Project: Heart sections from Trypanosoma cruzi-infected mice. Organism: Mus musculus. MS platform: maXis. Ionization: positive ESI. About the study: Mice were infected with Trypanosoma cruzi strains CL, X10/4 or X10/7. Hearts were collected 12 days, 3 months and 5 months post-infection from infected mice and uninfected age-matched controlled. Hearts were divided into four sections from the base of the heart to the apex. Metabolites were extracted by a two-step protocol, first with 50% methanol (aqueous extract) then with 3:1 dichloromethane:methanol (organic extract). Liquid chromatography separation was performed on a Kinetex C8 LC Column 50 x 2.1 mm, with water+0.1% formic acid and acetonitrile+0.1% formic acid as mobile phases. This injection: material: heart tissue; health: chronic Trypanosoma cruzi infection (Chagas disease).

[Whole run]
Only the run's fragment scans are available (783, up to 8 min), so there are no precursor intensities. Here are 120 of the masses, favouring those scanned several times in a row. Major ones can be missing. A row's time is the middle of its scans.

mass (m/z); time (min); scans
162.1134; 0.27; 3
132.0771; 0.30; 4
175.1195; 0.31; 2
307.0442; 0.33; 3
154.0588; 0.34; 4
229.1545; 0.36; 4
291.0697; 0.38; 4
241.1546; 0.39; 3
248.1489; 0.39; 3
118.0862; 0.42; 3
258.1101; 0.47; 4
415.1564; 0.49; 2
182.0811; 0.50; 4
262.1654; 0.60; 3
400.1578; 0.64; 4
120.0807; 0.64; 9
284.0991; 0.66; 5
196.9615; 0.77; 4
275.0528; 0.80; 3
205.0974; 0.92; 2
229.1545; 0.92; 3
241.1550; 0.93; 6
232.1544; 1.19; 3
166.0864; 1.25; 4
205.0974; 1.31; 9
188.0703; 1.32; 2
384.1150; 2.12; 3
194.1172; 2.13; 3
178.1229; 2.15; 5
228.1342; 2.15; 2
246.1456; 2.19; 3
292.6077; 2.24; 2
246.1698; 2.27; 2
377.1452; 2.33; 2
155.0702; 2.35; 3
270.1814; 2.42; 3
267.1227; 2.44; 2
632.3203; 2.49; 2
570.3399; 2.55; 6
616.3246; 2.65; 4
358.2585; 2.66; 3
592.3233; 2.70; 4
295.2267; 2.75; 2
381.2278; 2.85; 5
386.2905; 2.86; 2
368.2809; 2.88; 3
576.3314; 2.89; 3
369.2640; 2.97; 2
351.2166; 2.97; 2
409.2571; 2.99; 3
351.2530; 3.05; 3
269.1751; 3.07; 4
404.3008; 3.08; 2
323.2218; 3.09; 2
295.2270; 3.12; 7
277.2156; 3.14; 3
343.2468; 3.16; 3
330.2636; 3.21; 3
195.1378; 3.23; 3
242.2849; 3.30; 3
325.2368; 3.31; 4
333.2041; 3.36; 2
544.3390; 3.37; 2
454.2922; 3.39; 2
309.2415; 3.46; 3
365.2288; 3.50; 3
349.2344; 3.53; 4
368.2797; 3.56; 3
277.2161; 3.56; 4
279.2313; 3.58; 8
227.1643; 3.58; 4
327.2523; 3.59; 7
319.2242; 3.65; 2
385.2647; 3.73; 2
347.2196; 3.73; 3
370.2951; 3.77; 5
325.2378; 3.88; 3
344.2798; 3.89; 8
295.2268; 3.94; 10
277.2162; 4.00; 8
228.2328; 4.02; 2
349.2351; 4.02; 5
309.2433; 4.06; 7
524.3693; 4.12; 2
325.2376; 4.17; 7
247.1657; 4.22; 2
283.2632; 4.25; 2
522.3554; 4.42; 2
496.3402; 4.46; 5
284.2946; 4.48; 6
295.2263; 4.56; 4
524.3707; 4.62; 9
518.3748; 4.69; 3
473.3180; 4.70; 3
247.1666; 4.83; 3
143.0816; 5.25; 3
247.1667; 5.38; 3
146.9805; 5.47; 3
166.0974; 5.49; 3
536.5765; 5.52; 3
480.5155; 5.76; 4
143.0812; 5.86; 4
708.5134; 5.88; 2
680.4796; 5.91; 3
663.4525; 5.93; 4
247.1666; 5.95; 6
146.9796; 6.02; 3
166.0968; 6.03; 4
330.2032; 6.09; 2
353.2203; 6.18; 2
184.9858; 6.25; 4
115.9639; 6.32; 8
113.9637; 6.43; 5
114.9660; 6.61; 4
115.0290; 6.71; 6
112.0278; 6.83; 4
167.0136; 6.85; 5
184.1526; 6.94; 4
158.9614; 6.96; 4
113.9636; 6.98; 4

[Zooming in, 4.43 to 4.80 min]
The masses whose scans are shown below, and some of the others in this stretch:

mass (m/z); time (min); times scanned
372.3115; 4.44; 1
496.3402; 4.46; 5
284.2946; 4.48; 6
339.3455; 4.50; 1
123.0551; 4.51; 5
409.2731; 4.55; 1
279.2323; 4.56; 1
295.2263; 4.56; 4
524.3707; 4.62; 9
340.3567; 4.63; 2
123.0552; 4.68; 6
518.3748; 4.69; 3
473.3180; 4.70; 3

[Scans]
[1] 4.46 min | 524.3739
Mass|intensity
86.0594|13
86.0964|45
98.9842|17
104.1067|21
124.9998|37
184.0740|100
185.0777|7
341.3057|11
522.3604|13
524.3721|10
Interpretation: Fragments are those of a lysophosphatidylcholine. Mass fits LPC 18:0, C26H54NO7P, as [M+H]+.
Assigned peaks: m/z 524.3721 precursor; m/z 341.3057 C21H41O3+; m/z 124.9998 C2H6O4P+; m/z 104.1067 C5H14NO+; m/z 98.9842 H4O4P+; m/z 86.0964 C5H12N+; m/z 86.0594 C4H8NO+

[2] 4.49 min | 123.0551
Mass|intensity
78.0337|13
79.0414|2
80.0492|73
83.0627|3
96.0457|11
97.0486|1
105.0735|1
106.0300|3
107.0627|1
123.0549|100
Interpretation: Best structure, with high confidence: Nicotinamide, NC(=O)c1cccnc1 (C6H6N2O, [M+H]+). Class: Pyridines and derivatives.
Assigned peaks: m/z 123.0549 precursor; m/z 106.0300 C6H4NO+ (loss of NH3); m/z 96.0457 C5H6NO+ (loss of HCN); m/z 80.0492 C5H6N+ (loss of HNCO); m/z 78.0337 C5H4N+ (loss of CH3NO)
Chance of each structure for C6H6N2O [M+H]+: Nicotinamide, NC(=O)c1cccnc1 0.90; none of these 0.10

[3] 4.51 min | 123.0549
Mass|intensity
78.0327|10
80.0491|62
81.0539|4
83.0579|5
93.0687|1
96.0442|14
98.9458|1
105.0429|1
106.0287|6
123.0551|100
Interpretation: Best structure, with high confidence: Nicotinamide, NC(=O)c1cccnc1 (C6H6N2O, [M+H]+). Class: Pyridines and derivatives.
Assigned peaks: m/z 123.0551 precursor; m/z 106.0287 C6H4NO+ (loss of NH3); m/z 96.0442 C5H6NO+ (loss of HCN); m/z 80.0491 C5H6N+ (loss of HNCO); m/z 78.0327 C5H4N+ (loss of CH3NO)
Chance of each structure for C6H6N2O [M+H]+: Nicotinamide, NC(=O)c1cccnc1 0.90; none of these 0.10

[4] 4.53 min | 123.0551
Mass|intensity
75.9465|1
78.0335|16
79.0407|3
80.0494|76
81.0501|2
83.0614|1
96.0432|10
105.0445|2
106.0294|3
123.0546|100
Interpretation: Best structure, with high confidence: Nicotinamide, NC(=O)c1cccnc1 (C6H6N2O, [M+H]+). Class: Pyridines and derivatives.
Assigned peaks: m/z 123.0546 precursor; m/z 96.0432 C5H6NO+ (loss of HCN); m/z 80.0494 C5H6N+ (loss of HNCO); m/z 78.0335 C5H4N+ (loss of CH3NO)
Chance of each structure for C6H6N2O [M+H]+: Nicotinamide, NC(=O)c1cccnc1 0.91; none of these 0.09

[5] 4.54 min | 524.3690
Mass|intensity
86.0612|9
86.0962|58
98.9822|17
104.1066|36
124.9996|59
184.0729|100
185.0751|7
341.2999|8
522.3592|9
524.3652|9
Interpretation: Lipid: LPC 18:0 (C26H54NO7P, [M+H]+).
Assigned peaks: m/z 184.0729 C5H15NO4P+; m/z 124.9996 C2H6O4P+; m/z 104.1066 C5H14NO+; m/z 86.0962 C5H12N+; m/z 86.0612 C4H8NO+

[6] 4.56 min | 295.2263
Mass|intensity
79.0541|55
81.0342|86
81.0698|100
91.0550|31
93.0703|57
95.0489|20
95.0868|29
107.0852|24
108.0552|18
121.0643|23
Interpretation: The ion is C18H31O3+.
Assigned peaks: m/z 121.0643 C8H9O+; m/z 107.0852 C8H11+; m/z 95.0868 C7H11+; m/z 95.0489 C6H7O+; m/z 93.0703 C7H9+; m/z 91.0550 C7H7+; m/z 81.0698 C6H9+; m/z 81.0342 C5H5O+; m/z 79.0541 C6H7+

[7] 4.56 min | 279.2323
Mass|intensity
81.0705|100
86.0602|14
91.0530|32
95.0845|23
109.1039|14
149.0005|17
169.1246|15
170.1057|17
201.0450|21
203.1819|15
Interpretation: Small ions: 81.0705 C6H9+. No confident formula. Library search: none.

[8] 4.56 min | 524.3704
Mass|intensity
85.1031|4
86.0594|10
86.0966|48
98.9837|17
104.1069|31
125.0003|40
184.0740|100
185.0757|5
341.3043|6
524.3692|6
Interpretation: LPC 18:0, C26H54NO7P, [M+H]+; lysophosphatidylcholine by its class-specific fragments.
Assigned peaks: m/z 524.3692 precursor; m/z 341.3043 C21H41O3+; m/z 125.0003 C2H6O4P+; m/z 104.1069 C5H14NO+; m/z 98.9837 H4O4P+; m/z 86.0966 C5H12N+; m/z 86.0594 C4H8NO+

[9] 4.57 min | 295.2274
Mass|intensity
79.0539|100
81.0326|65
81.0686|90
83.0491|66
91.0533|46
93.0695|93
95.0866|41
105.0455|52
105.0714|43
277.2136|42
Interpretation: Tentative composition C18H31O3+.
Assigned peaks: m/z 277.2136 C18H29O2+ (loss of H2O); m/z 95.0866 C7H11+; m/z 93.0695 C7H9+; m/z 91.0533 C7H7+; m/z 83.0491 C5H7O+; m/z 81.0686 C6H9+; m/z 81.0326 C5H5O+; m/z 79.0539 C6H7+

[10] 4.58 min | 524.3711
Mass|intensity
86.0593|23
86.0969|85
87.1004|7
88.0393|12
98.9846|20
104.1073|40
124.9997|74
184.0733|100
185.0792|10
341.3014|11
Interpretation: Lipid: LPC 18:0 (C26H54NO7P, [M+H]+).
Assigned peaks: m/z 341.3014 C21H41O3+; m/z 184.0733 C5H15NO4P+; m/z 124.9997 C2H6O4P+; m/z 104.1073 C5H14NO+; m/z 98.9846 H4O4P+; m/z 88.0393 C3H6NO2+; m/z 86.0969 C5H12N+; m/z 86.0593 C4H8NO+

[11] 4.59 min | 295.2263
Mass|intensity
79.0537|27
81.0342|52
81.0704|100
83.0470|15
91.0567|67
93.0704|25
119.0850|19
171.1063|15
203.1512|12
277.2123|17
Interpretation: The ion is C18H31O3+.
Assigned peaks: m/z 119.0850 C9H11+; m/z 93.0704 C7H9+; m/z 81.0704 C6H9+; m/z 81.0342 C5H5O+; m/z 79.0537 C6H7+

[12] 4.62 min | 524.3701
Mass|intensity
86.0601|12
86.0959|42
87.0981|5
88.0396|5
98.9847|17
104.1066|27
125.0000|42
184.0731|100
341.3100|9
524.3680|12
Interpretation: Lipid: LPC 18:0 (C26H54NO7P, [M+H]+). Branching and the place of the chain on the backbone are not determined.
Assigned peaks: m/z 524.3680 precursor; m/z 184.0731 C5H15NO4P+; m/z 125.0000 C2H6O4P+; m/z 104.1066 C5H14NO+; m/z 98.9847 H4O4P+; m/z 88.0396 C3H6NO2+; m/z 86.0959 C5H12N+; m/z 86.0601 C4H8NO+

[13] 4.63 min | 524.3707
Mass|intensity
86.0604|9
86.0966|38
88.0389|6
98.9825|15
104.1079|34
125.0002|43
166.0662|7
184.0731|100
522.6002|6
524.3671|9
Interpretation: Fragments are those of a lysophosphatidylcholine. Mass fits LPC 18:0, C26H54NO7P, as [M+H]+.
Assigned peaks: m/z 524.3671 precursor; m/z 184.0731 C5H15NO4P+; m/z 166.0662 C12H8N+; m/z 125.0002 C2H6O4P+; m/z 104.1079 C5H14NO+; m/z 98.9825 H4O4P+; m/z 88.0389 C3H6NO2+; m/z 86.0966 C5H12N+; m/z 86.0604 C4H8NO+

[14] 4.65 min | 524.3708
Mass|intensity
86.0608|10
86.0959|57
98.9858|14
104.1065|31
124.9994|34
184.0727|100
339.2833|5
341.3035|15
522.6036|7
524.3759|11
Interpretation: Level 3: LPC 18:0 | C26H54NO7P | [M+H]+. The spectrum gives chain length, not branching or attachment site.
Assigned peaks: m/z 524.3759 precursor; m/z 341.3035 C21H41O3+; m/z 184.0727 C5H15NO4P+; m/z 124.9994 C2H6O4P+; m/z 104.1065 C5H14NO+; m/z 86.0959 C5H12N+; m/z 86.0608 C4H8NO+

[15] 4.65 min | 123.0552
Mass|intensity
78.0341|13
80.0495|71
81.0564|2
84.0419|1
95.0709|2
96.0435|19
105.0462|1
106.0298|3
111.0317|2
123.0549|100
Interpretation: Best structure, with high confidence: Nicotinamide, NC(=O)c1cccnc1 (C6H6N2O, [M+H]+). Class: Pyridines and derivatives.
Assigned peaks: m/z 123.0549 precursor; m/z 106.0298 C6H4NO+ (loss of NH3); m/z 96.0435 C5H6NO+ (loss of HCN); m/z 80.0495 C5H6N+ (loss of HNCO); m/z 78.0341 C5H4N+ (loss of CH3NO)
Chance of each structure for C6H6N2O [M+H]+: Nicotinamide, NC(=O)c1cccnc1 0.91; none of these 0.09

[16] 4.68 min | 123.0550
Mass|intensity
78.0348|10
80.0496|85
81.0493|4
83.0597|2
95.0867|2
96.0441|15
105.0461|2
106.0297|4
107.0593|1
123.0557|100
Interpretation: Best structure, with high confidence: Nicotinamide, NC(=O)c1cccnc1 (C6H6N2O, [M+H]+). Class: Pyridines and derivatives.
Assigned peaks: m/z 123.0557 precursor; m/z 106.0297 C6H4NO+ (loss of NH3); m/z 96.0441 C5H6NO+ (loss of HCN); m/z 80.0496 C5H6N+ (loss of HNCO); m/z 78.0348 C5H4N+ (loss of CH3NO)
Chance of each structure for C6H6N2O [M+H]+: Nicotinamide, NC(=O)c1cccnc1 0.90; none of these 0.10

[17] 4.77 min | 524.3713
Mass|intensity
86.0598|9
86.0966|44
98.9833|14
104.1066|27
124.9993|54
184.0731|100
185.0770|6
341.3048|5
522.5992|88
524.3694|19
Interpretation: LPC 18:0, C26H54NO7P, [M+H]+; lysophosphatidylcholine by its class-specific fragments. Branching and the place of the chain on the backbone are not determined.
Assigned peaks: m/z 524.3694 precursor; m/z 341.3048 C21H41O3+; m/z 184.0731 C5H15NO4P+; m/z 124.9993 C2H6O4P+; m/z 104.1066 C5H14NO+; m/z 98.9833 H4O4P+; m/z 86.0966 C5H12N+; m/z 86.0598 C4H8NO+

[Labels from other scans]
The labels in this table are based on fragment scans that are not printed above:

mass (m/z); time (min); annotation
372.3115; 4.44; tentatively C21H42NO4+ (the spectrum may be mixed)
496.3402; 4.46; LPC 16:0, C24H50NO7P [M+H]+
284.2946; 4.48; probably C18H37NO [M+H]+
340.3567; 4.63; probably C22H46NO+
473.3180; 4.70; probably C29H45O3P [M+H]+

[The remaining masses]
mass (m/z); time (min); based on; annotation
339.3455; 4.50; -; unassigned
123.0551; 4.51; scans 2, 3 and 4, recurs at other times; Nicotinamide, C6H6N2O [M+H]+ (perhaps background, or a peak's tail)
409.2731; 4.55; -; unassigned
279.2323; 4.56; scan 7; unassigned
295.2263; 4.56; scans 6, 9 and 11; C18H31O3+
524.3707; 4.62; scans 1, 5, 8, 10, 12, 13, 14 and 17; LPC 18:0, C26H54NO7P [M+H]+
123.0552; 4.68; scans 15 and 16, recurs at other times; Nicotinamide, C6H6N2O [M+H]+ (perhaps background, or a peak's tail)
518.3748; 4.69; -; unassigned